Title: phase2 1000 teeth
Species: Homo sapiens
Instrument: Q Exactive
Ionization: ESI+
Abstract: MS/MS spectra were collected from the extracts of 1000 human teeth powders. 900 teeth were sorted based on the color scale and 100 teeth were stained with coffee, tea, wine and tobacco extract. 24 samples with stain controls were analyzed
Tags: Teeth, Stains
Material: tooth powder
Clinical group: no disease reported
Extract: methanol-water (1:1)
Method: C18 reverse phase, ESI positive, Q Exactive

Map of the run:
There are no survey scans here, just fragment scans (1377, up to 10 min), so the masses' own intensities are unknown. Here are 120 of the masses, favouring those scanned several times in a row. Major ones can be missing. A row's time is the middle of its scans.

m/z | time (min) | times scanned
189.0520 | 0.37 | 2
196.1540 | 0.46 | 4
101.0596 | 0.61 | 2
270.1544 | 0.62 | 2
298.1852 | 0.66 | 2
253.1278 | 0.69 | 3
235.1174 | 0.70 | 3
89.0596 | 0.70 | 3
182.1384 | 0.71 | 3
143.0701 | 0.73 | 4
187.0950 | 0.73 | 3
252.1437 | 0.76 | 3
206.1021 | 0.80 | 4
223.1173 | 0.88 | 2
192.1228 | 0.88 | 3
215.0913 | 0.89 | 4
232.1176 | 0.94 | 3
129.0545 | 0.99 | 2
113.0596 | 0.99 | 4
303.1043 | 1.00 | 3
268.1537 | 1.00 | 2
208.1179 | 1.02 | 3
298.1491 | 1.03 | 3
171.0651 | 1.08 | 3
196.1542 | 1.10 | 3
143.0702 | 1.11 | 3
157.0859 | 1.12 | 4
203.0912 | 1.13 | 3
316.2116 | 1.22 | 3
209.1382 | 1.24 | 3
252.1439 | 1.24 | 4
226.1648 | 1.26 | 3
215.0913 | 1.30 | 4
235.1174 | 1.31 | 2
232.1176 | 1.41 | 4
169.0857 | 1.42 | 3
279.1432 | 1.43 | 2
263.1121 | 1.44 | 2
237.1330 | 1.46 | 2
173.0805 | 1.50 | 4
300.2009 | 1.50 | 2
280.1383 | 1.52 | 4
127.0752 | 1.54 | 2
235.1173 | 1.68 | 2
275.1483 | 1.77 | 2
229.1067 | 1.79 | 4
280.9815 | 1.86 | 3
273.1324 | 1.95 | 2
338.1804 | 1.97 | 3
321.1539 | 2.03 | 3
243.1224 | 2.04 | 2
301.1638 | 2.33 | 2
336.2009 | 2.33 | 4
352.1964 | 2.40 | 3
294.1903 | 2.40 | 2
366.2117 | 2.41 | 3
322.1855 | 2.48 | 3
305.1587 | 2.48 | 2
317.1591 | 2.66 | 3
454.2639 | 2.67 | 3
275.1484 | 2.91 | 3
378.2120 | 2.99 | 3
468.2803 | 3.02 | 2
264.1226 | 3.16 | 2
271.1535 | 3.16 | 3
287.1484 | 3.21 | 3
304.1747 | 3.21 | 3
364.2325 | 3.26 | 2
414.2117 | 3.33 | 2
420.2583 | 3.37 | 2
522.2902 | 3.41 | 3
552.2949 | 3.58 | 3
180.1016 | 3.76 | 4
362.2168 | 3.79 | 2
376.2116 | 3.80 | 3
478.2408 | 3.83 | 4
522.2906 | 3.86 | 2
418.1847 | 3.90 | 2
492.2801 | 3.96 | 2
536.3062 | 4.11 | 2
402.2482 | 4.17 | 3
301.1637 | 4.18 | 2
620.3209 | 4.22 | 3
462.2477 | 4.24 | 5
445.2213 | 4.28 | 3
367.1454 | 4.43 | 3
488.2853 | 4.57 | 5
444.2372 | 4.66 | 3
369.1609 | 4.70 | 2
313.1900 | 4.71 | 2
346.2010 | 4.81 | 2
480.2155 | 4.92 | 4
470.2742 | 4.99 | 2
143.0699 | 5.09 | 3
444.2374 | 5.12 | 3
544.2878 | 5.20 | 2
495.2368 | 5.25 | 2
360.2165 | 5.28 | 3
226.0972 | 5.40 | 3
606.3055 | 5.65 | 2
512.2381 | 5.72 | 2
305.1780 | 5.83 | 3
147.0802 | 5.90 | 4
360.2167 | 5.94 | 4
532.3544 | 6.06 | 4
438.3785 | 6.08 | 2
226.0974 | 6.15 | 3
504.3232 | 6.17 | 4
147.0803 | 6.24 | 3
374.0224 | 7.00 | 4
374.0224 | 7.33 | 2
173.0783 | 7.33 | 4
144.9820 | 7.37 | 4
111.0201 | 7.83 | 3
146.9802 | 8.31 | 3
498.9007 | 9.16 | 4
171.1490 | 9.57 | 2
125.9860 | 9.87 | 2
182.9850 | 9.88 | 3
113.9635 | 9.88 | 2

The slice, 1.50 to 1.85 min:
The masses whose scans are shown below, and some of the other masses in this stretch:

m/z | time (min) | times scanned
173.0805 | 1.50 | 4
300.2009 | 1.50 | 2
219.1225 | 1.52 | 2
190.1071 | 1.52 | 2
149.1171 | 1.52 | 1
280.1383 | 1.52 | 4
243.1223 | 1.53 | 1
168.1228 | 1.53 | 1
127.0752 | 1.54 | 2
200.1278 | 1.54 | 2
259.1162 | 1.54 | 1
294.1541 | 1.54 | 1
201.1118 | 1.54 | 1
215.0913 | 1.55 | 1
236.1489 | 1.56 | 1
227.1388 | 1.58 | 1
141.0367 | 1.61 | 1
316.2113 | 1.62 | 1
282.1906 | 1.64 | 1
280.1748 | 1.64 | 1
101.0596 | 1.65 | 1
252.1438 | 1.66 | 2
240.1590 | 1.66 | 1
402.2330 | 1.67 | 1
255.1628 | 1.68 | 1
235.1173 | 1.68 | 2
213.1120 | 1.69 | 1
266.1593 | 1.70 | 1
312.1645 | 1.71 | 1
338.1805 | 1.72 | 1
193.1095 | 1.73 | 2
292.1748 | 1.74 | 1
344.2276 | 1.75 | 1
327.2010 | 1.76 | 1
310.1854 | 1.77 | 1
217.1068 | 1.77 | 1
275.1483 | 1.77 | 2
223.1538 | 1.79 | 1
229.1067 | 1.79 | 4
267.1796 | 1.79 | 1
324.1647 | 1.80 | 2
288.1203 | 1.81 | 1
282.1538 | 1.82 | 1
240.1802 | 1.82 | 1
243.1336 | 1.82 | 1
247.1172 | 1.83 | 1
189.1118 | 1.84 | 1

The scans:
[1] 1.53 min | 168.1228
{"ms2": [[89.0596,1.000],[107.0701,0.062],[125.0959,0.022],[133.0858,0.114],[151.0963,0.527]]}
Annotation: [M+NH4]+ of C6H14O4, probably Triethylene glycol, OCCOCCOCCO. Estimated probability 0.81. Likely class: Organooxygen compounds.
Assigned peaks:
89.0596 = C4H9O2+
107.0701 = C4H11O3+ (C2H7NO lost)
133.0858 = C6H13O3+ (H2O + NH3 lost)
151.0963 = C6H15O4+ (NH3 lost)
Ranked candidates for C6H14O4 [M+NH4]+:
Triethylene glycol, OCCOCCOCCO: 81%
other: 19%

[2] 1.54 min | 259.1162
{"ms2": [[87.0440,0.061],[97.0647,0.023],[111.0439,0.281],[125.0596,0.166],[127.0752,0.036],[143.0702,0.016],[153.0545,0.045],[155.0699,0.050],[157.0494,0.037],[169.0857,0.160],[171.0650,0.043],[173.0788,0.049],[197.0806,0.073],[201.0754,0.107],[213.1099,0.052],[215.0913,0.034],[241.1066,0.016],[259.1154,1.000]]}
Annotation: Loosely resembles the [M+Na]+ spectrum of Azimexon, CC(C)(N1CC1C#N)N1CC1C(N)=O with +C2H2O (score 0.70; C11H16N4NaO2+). Ranked ion formulas (unconfirmed): C12H19O6+, score 0.89. Top candidate: [M+H]+ of C12H18O6. If C12H19O6+: fragments: 241.1066 C12H17O5+, 215.0913 C10H15O5+, 201.0754 C9H13O5+, 197.0806 C10H13O4+, 171.0650 C8H11O4+, 169.0857 C9H13O3+, 157.0494 C7H9O4+, 155.0699 C8H11O3+, 153.0545 C8H9O3+, 143.0702 C7H11O3+, 127.0752 C7H11O2+, 125.0596 C7H9O2+, 111.0439 C6H7O2+, 97.0647 C6H9O+, 87.0440 C4H7O2+. Losses from the precursor: CH2O2 to 213.1099, C5H8O4 to 127.0752.

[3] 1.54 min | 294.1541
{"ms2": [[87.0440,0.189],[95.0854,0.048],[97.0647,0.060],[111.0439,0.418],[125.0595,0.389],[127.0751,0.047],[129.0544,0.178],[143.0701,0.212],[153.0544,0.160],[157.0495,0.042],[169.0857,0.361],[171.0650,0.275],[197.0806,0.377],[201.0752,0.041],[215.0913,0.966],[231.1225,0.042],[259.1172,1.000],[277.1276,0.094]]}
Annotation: Ion C12H24NO7+, likely [M+NH4]+ of C12H20O7; structure open. Estimated probability 0.99.
Assigned peaks:
87.0440 = C4H7O2+
95.0854 = C7H11+
97.0647 = C6H9O+
111.0439 = C6H7O2+
125.0595 = C7H9O2+
127.0751 = C7H11O2+
129.0544 = C6H9O3+
143.0701 = C7H11O3+
153.0544 = C8H9O3+
157.0495 = C7H9O4+
169.0857 = C9H13O3+
197.0806 = C10H13O4+
201.0752 = C9H13O5+
215.0913 = C10H15O5+
231.1225 = C11H19O5+ (CH5NO2 lost)
259.1172 = C12H19O6+ (H2O + NH3 lost)
277.1276 = C12H21O7+ (NH3 lost)

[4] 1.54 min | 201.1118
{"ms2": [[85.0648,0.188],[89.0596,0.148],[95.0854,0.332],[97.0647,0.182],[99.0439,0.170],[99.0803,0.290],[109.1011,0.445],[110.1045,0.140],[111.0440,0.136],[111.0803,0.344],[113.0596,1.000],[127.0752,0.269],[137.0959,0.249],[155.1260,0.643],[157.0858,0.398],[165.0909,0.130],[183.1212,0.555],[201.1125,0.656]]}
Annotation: The ion is C10H17O4+. May be an in-source fragment. Estimated probability 0.99.
Assigned peaks:
85.0648 = C5H9O+
89.0596 = C4H9O2+
95.0854 = C7H11+
97.0647 = C6H9O+
99.0439 = C5H7O2+
99.0803 = C6H11O+
109.1011 = C8H13+ (C2H4O4 lost)
111.0440 = C6H7O2+ (C4H10O2 lost)
111.0803 = C7H11O+ (C3H6O3 lost)
113.0596 = C6H9O2+ (C4H8O2 lost)
127.0752 = C7H11O2+ (C3H6O2 lost)
137.0959 = C9H13O+ (CH2O2 + H2O lost)
157.0858 = C8H13O3+ (C2H4O lost)
165.0909 = C10H13O2+ (2 H2O lost)
201.1125 = C10H17O4+ precursor

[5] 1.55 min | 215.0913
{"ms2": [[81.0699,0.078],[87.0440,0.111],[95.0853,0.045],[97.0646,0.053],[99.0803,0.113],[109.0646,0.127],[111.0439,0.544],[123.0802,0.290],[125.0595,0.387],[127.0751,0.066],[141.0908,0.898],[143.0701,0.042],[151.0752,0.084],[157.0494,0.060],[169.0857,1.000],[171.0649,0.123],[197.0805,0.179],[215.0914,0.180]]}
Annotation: The ion is C10H15O5+. Estimated probability 0.99.
Assigned peaks:
81.0699 = C6H9+
87.0440 = C4H7O2+
95.0853 = C7H11+
97.0646 = C6H9O+
99.0803 = C6H11O+
109.0646 = C7H9O+
111.0439 = C6H7O2+
123.0802 = C8H11O+ (C2H4O4 lost)
125.0595 = C7H9O2+ (C3H6O3 lost)
127.0751 = C7H11O2+ (C3H4O3 lost)
141.0908 = C8H13O2+ (C2H2O3 lost)
143.0701 = C7H11O3+ (C3H4O2 lost)
151.0752 = C9H11O2+ (CH2O2 + H2O lost)
157.0494 = C7H9O4+ (C3H6O lost)
169.0857 = C9H13O3+ (CH2O2 lost)
171.0649 = C8H11O4+ (C2H4O lost)
197.0805 = C10H13O4+ (H2O lost)
215.0914 = C10H15O5+ precursor

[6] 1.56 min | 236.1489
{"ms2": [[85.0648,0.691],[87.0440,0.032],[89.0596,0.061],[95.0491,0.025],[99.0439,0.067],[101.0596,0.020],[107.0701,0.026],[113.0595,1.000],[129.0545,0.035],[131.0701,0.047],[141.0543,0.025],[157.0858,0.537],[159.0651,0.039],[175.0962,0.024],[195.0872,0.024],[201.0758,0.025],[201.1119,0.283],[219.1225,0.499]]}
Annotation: Ion C10H22NO5+, likely [M+NH4]+ of C10H18O5; structure open. Estimated probability 0.98.
Assigned peaks:
85.0648 = C5H9O+
89.0596 = C4H9O2+
99.0439 = C5H7O2+
113.0595 = C6H9O2+
131.0701 = C6H11O3+
157.0858 = C8H13O3+
201.1119 = C10H17O4+ (H2O + NH3 lost)
219.1225 = C10H19O5+ (NH3 lost)
Ranked candidates for C10H18O5 [M+NH4]+:
2-(2-hydroxyethoxy)ethyl 6-oxohexanoate, O=CCCCCC(=O)OCCOCCO: 19%
CC(=O)CCCC(=O)OCCOCCO (in silico): 12%
C=C(C)C(=O)C(O)COCCOCCO: 3%
other: 66%

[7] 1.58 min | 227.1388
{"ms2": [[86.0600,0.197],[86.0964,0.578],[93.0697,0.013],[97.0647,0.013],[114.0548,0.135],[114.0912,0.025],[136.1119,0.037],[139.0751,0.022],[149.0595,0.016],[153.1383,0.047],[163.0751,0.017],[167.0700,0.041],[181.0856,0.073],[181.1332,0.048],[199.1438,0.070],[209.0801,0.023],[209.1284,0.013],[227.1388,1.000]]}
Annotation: Ion C11H19N2O3+, likely [M+H]+ of C11H18N2O3; structure open. Estimated probability 0.93. Likely class: Carboxylic acids and derivatives.
Assigned peaks:
86.0600 = C4H8NO+
86.0964 = C5H12N+
114.0548 = C5H8NO2+
114.0912 = C6H12NO+
136.1119 = C9H14N+ (C2H5NO3 lost)
153.1383 = C9H17N2+ (C2H2O3 lost)
167.0700 = C9H11O3+ (C2H8N2 lost)
181.0856 = C10H13O3+ (CH6N2 lost)
181.1332 = C10H17N2O+ (CH2O2 lost)
199.1438 = C10H19N2O2+ (CO lost)
227.1388 = C11H19N2O3+ precursor
Ranked candidates for C11H18N2O3 [M+H]+:
CC(C)CC1NC(=O)C2C(O)CCN2C1=O: 27%
cyclo(L-Leu-L-4-Hyp), CC(C)CC1NC(=O)C2CC(O)CN2C1=O: 12%
cyclo(2-Hydroxy-Pro-Leu), CC(C)CC1NC(=O)C2(O)CCCN2C1=O: 9%
CCC(C)C1NC(=O)C2C(O)CCN2C1=O: 6%
CC(C)CC1N=C(O)C2CCC(O)N2C1=O: 6%
other: 40%

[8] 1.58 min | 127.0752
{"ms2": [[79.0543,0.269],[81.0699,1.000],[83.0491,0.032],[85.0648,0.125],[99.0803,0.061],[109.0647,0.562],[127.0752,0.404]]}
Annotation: The ion is C7H11O2+. Estimated probability 1.00.
Assigned peaks:
79.0543 = C6H7+ (CH4O2 lost)
81.0699 = C6H9+ (CH2O2 lost)
85.0648 = C5H9O+ (C2H2O lost)
99.0803 = C6H11O+ (CO lost)
109.0647 = C7H9O+ (H2O lost)
127.0752 = C7H11O2+ precursor

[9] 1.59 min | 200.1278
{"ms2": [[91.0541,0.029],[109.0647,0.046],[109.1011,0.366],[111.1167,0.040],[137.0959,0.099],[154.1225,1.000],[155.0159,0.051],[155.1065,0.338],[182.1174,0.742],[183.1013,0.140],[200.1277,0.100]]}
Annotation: Ion C10H18NO3+, likely [M+H]+ of C10H17NO3; structure open. Estimated probability 0.94.
Assigned peaks:
109.0647 = C7H9O+ (C3H9NO2 lost)
109.1011 = C8H13+ (C2H5NO3 lost)
111.1167 = C8H15+ (C2H3NO3 lost)
137.0959 = C9H13O+ (CH5NO2 lost)
154.1225 = C9H16NO+ (CH2O2 lost)
155.1065 = C9H15O2+ (CH3NO lost)
182.1174 = C10H16NO2+ (H2O lost)
183.1013 = C10H15O3+ (NH3 lost)
200.1277 = C10H18NO3+ precursor

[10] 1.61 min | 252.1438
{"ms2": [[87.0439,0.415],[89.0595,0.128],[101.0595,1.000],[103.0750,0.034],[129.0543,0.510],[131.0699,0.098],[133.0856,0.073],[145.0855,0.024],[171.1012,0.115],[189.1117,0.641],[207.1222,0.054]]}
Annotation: The ion is C10H22NO6+. Estimated probability 1.00.
Assigned peaks:
87.0439 = C4H7O2+
89.0595 = C4H9O2+
101.0595 = C5H9O2+
129.0543 = C6H9O3+
131.0699 = C6H11O3+
133.0856 = C6H13O3+
171.1012 = C9H15O3+
189.1117 = C9H17O4+ (CH5NO2 lost)
207.1222 = C9H19O5+ (CH3NO lost)

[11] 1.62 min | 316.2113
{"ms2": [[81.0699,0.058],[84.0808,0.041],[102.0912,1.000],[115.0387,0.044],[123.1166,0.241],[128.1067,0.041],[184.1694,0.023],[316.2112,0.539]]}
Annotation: Ion C16H30NO5+, likely [M+H]+ of C16H29NO5; structure open. Estimated probability 0.91. Likely class: Fatty Acyls.
Assigned peaks:
81.0699 = C6H9+
84.0808 = C5H10N+
102.0912 = C5H12NO+
115.0387 = C5H7O3+
123.1166 = C9H15+
128.1067 = C7H14NO+
316.2112 = C16H30NO5+ precursor
Ranked candidates for C16H29NO5 [M+H]+:
COC(=O)CCC(=O)OCCN1C(C)(C)CC(O)CC1(C)C: 11%
CC1(C)CC(OC(=O)CCCC(=O)O)CC(C)(C)N1CCO (in silico): 3%
COC(=O)CCC(=O)OC1CC(C)(C)N(CCO)C(C)(C)C1 (in silico): 3%
other: 83%

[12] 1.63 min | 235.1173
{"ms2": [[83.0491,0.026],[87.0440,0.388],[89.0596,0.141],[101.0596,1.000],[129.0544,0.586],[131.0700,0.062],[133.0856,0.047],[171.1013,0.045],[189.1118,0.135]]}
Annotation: The ion is C10H19O6+. Estimated probability 1.00.
Assigned peaks:
87.0440 = C4H7O2+
89.0596 = C4H9O2+
101.0596 = C5H9O2+
129.0544 = C6H9O3+
131.0700 = C6H11O3+
133.0856 = C6H13O3+
171.1013 = C9H15O3+ (CH2O2 + H2O lost)
189.1118 = C9H17O4+ (CH2O2 lost)

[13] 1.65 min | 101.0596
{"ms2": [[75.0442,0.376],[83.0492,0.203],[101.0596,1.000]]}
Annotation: The ion is C5H9O2+. May be an in-source fragment. Estimated probability 0.95.
Assigned peaks:
75.0442 = C3H7O2+ (C2H2 lost)
83.0492 = C5H7O+ (H2O lost)
101.0596 = C5H9O2+ precursor

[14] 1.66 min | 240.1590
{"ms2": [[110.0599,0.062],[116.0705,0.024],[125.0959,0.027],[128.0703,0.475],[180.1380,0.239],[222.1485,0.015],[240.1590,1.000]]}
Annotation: Ion C13H22NO3+, likely [M+H]+ of C13H21NO3; structure open. Estimated probability 0.73.
Assigned peaks:
110.0599 = C6H8NO+
116.0705 = C5H10NO2+
125.0959 = C8H13O+
128.0703 = C6H10NO2+
180.1380 = C11H18NO+ (C2H4O2 lost)
240.1590 = C13H22NO3+ precursor

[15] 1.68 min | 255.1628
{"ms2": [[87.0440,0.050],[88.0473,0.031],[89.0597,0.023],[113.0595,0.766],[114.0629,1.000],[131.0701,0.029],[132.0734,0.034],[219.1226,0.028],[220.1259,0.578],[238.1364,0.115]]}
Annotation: Losses from the precursor: NH3 to 238.1364, H2O + NH3 to 220.1259.

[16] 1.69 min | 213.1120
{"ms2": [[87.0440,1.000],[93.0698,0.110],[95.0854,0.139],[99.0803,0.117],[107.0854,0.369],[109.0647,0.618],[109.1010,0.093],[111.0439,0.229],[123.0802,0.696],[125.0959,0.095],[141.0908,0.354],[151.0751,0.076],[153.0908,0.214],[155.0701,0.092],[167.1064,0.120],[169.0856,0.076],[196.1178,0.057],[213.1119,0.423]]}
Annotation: The ion is C11H17O4+. Estimated probability 0.99.
Assigned peaks:
87.0440 = C4H7O2+
93.0698 = C7H9+
95.0854 = C7H11+
99.0803 = C6H11O+
107.0854 = C8H11+
109.0647 = C7H9O+
109.1010 = C8H13+
111.0439 = C6H7O2+
123.0802 = C8H11O+ (C3H6O3 lost)
125.0959 = C8H13O+ (C3H4O3 lost)
141.0908 = C8H13O2+ (C3H4O2 lost)
151.0751 = C9H11O2+ (C2H6O2 lost)
153.0908 = C9H13O2+ (C2H4O2 lost)
155.0701 = C8H11O3+ (C3H6O lost)
167.1064 = C10H15O2+ (CH2O2 lost)
169.0856 = C9H13O3+ (C2H4O lost)
213.1119 = C11H17O4+ precursor

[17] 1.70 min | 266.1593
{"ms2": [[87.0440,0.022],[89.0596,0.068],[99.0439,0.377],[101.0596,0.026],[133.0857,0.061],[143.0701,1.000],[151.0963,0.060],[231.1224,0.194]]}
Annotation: The ion is C11H24NO6+. Estimated probability 1.00.
Assigned peaks:
89.0596 = C4H9O2+
99.0439 = C5H7O2+
133.0857 = C6H13O3+
143.0701 = C7H11O3+
151.0963 = C6H15O4+
231.1224 = C11H19O5+ (H2O + NH3 lost)

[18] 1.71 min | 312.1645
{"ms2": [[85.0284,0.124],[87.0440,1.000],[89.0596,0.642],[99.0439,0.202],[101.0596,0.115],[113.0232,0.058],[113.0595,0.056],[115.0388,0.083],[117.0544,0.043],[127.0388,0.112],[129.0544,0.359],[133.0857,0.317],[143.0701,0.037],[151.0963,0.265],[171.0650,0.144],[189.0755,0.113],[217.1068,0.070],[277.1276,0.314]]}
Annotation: Ion C12H26NO8+, likely [M+NH4]+ of C12H22O8; structure open. Estimated probability 0.97.
Assigned peaks:
85.0284 = C4H5O2+
87.0440 = C4H7O2+
89.0596 = C4H9O2+
99.0439 = C5H7O2+
101.0596 = C5H9O2+
113.0232 = C5H5O3+
113.0595 = C6H9O2+
115.0388 = C5H7O3+
117.0544 = C5H9O3+
127.0388 = C6H7O3+
129.0544 = C6H9O3+
133.0857 = C6H13O3+
151.0963 = C6H15O4+
171.0650 = C8H11O4+
217.1068 = C10H17O5+
277.1276 = C12H21O7+ (H2O + NH3 lost)

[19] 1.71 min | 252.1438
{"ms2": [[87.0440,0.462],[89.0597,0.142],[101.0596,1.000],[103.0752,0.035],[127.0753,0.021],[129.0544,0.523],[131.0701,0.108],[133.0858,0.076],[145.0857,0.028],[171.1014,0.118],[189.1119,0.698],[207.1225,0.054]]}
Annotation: Ion C10H22NO6+, likely [M+NH4]+ of C10H18O6; structure open. Estimated probability 0.97.
Assigned peaks:
87.0440 = C4H7O2+
89.0597 = C4H9O2+
101.0596 = C5H9O2+
129.0544 = C6H9O3+
131.0701 = C6H11O3+
133.0858 = C6H13O3+
171.1014 = C9H15O3+
189.1119 = C9H17O4+ (CH5NO2 lost)
207.1225 = C9H19O5+ (CH3NO lost)

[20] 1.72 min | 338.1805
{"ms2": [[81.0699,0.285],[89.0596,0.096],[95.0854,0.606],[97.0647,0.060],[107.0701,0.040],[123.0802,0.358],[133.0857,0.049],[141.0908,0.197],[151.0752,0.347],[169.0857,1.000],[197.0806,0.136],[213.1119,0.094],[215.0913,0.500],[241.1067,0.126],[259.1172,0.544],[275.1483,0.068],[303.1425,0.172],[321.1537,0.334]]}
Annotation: Tentative composition C14H28NO8+. Estimated probability 0.90.
Assigned peaks:
81.0699 = C6H9+
89.0596 = C4H9O2+
95.0854 = C7H11+
97.0647 = C6H9O+
107.0701 = C4H11O3+
123.0802 = C8H11O+
133.0857 = C6H13O3+
141.0908 = C8H13O2+
151.0752 = C9H11O2+
169.0857 = C9H13O3+
213.1119 = C11H17O4+
241.1067 = C12H17O5+
259.1172 = C12H19O6+
275.1483 = C13H23O6+ (CH5NO2 lost)
303.1425 = C14H23O7+ (H2O + NH3 lost)
321.1537 = C14H25O8+ (NH3 lost)

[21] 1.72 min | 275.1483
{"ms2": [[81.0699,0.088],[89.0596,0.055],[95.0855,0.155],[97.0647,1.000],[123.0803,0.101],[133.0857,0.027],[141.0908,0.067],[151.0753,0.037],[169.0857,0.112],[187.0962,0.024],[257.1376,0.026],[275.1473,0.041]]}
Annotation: The ion is C13H23O6+. Estimated probability 0.99.
Assigned peaks:
81.0699 = C6H9+
89.0596 = C4H9O2+
95.0855 = C7H11+
97.0647 = C6H9O+
123.0803 = C8H11O+
141.0908 = C8H13O2+
169.0857 = C9H13O3+
275.1473 = C13H23O6+ precursor

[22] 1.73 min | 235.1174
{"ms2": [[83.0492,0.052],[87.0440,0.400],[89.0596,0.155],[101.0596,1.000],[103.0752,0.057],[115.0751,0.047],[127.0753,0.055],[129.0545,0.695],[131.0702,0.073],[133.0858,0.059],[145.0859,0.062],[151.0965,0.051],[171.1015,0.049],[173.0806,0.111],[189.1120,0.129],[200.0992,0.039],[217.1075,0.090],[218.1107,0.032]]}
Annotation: Comes out with scan 19, and together they fit one molecule, C10H18O6, as [M+NH4]+ there and [M+H]+ here. So this ion is probably C10H19O6+.
Assigned peaks:
83.0492 = C5H7O+
87.0440 = C4H7O2+
89.0596 = C4H9O2+
101.0596 = C5H9O2+
103.0752 = C5H11O2+
115.0751 = C6H11O2+
127.0753 = C7H11O2+
129.0545 = C6H9O3+
131.0702 = C6H11O3+
133.0858 = C6H13O3+
145.0859 = C7H13O3+ (C3H6O3 lost)
151.0965 = C6H15O4+ (C4H4O2 lost)
171.1015 = C9H15O3+ (CH2O2 + H2O lost)
173.0806 = C8H13O4+ (C2H6O2 lost)
189.1120 = C9H17O4+ (CH2O2 lost)
217.1075 = C10H17O5+ (H2O lost)

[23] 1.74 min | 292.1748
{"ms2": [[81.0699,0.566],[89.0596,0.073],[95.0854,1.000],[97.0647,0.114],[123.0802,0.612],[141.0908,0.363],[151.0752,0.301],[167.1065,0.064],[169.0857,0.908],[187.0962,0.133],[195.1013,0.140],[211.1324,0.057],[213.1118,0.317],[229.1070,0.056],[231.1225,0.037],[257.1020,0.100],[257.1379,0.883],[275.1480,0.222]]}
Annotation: Tentative composition C13H26NO6+. Estimated probability 0.83.
Assigned peaks:
81.0699 = C6H9+
89.0596 = C4H9O2+
95.0854 = C7H11+
97.0647 = C6H9O+
123.0802 = C8H11O+
141.0908 = C8H13O2+
151.0752 = C9H11O2+
167.1065 = C10H15O2+
187.0962 = C9H15O4+
195.1013 = C11H15O3+
211.1324 = C12H19O3+
213.1118 = C11H17O4+
229.1070 = C11H17O5+
257.1379 = C13H21O5+ (H2O + NH3 lost)
275.1480 = C13H23O6+ (NH3 lost)

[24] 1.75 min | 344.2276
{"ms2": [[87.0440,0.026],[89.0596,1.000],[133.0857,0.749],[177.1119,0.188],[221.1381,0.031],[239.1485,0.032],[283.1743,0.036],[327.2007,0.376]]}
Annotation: heptaethylene glycol, OCCOCCOCCOCCOCCOCCOCCO; C14H30O8, [M+NH4]+. No standard was run. Estimated probability 0.96. Likely class: Organooxygen compounds.
Assigned peaks:
89.0596 = C4H9O2+
133.0857 = C6H13O3+
177.1119 = C8H17O4+
327.2007 = C14H31O8+ (NH3 lost)
Ranked candidates for C14H30O8 [M+NH4]+:
heptaethylene glycol, OCCOCCOCCOCCOCCOCCOCCO: 96%
other: 4%

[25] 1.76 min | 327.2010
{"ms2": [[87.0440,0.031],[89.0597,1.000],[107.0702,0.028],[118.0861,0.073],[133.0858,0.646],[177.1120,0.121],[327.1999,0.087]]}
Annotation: Appears at about the same time as scan 24, and together they fit one molecule, C14H30O8, as [M+NH4]+ there and [M+H]+ here. So this ion is probably C14H31O8+.
Assigned peaks:
89.0597 = C4H9O2+
133.0858 = C6H13O3+
177.1120 = C8H17O4+
327.1999 = C14H31O8+ precursor

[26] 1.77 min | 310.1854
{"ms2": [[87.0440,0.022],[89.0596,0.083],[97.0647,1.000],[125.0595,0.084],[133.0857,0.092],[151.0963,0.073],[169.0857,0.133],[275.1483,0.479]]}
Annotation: Ion C13H28NO7+, likely [M+NH4]+ of C13H24O7; structure open. Estimated probability 0.99.
Assigned peaks:
89.0596 = C4H9O2+
97.0647 = C6H9O+
125.0595 = C7H9O2+
133.0857 = C6H13O3+
151.0963 = C6H15O4+
169.0857 = C9H13O3+
275.1483 = C13H23O6+ (H2O + NH3 lost)

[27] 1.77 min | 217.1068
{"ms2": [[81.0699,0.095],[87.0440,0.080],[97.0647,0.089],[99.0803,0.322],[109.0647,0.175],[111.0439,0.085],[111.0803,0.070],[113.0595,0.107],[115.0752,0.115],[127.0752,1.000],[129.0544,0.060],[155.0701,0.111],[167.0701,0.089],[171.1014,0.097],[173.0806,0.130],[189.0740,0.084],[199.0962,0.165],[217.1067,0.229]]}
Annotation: The ion is C10H17O5+. Estimated probability 0.99.
Assigned peaks:
81.0699 = C6H9+
87.0440 = C4H7O2+
97.0647 = C6H9O+
99.0803 = C6H11O+
109.0647 = C7H9O+
111.0439 = C6H7O2+
111.0803 = C7H11O+
113.0595 = C6H9O2+
115.0752 = C6H11O2+
127.0752 = C7H11O2+ (C3H6O3 lost)
129.0544 = C6H9O3+ (C4H8O2 lost)
155.0701 = C8H11O3+ (C2H6O2 lost)
167.0701 = C9H11O3+
171.1014 = C9H15O3+ (CH2O2 lost)
173.0806 = C8H13O4+ (C2H4O lost)
199.0962 = C10H15O4+ (H2O lost)
217.1067 = C10H17O5+ precursor

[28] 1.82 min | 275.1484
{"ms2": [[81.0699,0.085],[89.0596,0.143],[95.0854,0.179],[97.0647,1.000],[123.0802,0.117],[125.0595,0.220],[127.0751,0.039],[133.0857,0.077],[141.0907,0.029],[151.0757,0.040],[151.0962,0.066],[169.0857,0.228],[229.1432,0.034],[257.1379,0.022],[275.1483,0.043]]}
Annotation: Elutes with scan 26, and together they fit one molecule, C13H24O7, as [M+NH4]+ there and [M+H-H2O]+ here. The ion is then C13H23O6+.
Assigned peaks:
81.0699 = C6H9+
89.0596 = C4H9O2+
95.0854 = C7H11+
97.0647 = C6H9O+
123.0802 = C8H11O+
125.0595 = C7H9O2+
133.0857 = C6H13O3+
151.0757 = C9H11O2+
151.0962 = C6H15O4+
169.0857 = C9H13O3+
275.1483 = C13H23O6+ precursor

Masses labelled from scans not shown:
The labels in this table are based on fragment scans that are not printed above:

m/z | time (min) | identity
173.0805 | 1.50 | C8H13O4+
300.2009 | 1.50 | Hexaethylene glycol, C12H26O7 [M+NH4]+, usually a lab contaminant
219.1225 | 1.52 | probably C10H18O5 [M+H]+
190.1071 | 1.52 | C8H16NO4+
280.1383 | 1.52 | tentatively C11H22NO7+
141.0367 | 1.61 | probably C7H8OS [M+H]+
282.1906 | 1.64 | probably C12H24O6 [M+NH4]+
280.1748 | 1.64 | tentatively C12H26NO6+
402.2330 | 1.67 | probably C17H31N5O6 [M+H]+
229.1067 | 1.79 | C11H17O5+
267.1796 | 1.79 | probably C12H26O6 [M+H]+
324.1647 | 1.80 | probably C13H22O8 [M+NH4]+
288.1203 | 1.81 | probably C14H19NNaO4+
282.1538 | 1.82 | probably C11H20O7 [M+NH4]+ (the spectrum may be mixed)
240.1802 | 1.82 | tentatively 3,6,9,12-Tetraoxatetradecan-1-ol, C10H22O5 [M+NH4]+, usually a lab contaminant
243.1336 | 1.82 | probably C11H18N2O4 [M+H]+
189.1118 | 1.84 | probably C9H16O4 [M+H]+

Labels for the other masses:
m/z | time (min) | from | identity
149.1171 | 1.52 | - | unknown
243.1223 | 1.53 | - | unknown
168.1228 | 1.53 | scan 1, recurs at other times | likely Triethylene glycol, C6H14O4 [M+NH4]+, usually a lab contaminant (perhaps background, or a peak's tail)
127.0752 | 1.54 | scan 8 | C7H11O2+
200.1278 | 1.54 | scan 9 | probably C10H17NO3 [M+H]+
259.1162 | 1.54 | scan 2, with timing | probably [M+H-H2O]+ of the molecule that gives 294.1541 (C12H20O7), in a PEG-type series, so probably a contaminant
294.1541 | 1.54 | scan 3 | probably C12H20O7 [M+NH4]+, in a PEG-type series, so probably a contaminant
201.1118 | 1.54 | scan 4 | C10H17O4+
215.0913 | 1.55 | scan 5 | C10H15O5+
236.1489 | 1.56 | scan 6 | probably C10H18O5 [M+NH4]+
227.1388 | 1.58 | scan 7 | probably C11H18N2O3 [M+H]+
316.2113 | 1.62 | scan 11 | probably C16H29NO5 [M+H]+
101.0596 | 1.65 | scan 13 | probably C5H9O2+
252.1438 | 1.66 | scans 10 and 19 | probably C10H18O6 [M+NH4]+
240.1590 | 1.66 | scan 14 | probably C13H21NO3 [M+H]+
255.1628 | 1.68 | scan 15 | unknown
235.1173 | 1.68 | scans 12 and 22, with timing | probably [M+H]+ of the molecule that gives 252.1438 (C10H18O6)
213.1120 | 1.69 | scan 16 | C11H17O4+
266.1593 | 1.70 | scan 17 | C11H24NO6+
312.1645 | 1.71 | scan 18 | probably C12H22O8 [M+NH4]+
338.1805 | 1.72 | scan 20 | tentatively C14H28NO8+, in a PEG-type series, so probably a contaminant
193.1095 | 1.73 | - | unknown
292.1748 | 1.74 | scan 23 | tentatively C13H26NO6+
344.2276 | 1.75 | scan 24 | heptaethylene glycol, C14H30O8 [M+NH4]+, usually a lab contaminant
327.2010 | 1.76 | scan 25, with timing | probably [M+H]+ of the molecule that gives 344.2276 (heptaethylene glycol), usually a lab contaminant
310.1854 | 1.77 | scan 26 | probably C13H24O7 [M+NH4]+
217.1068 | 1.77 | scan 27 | C10H17O5+
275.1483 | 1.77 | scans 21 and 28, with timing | probably [M+H-H2O]+ of the molecule that gives 310.1854 (C13H24O7)
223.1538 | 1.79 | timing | probably [M+H]+ of the molecule that gives 240.1802 (tentatively 3,6,9,12-Tetraoxatetradecan-1-ol), usually a lab contaminant
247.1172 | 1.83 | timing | probably [M+H-H2O]+ of the molecule that gives 282.1538 (C11H20O7)

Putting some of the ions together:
- At 1.54 min, 2 masses probably come from one molecule, C12H20O7, in a PEG-type series, so probably a contaminant: 294.1541 [M+NH4]+ and 259.1162 [M+H-H2O]+.
- At 1.66 min, 2 masses probably come from one molecule, C10H18O6: 252.1438 [M+NH4]+ and 235.1173 [M+H]+.
- At 1.75 min, 2 masses probably come from one molecule, heptaethylene glycol (C14H30O8), usually a lab contaminant: 344.2276 [M+NH4]+ and 327.2010 [M+H]+.
- At 1.77 min, 2 masses probably come from one molecule, C13H24O7: 310.1854 [M+NH4]+ and 275.1483 [M+H-H2O]+.
- At 1.82 min, 2 masses probably come from one molecule, C11H20O7: 282.1538 [M+NH4]+ and 247.1172 [M+H-H2O]+.
- At 1.82 min, 2 masses probably come from one molecule, tentatively 3,6,9,12-Tetraoxatetradecan-1-ol (C10H22O5), usually a lab contaminant: 240.1802 [M+NH4]+ and 223.1538 [M+H]+.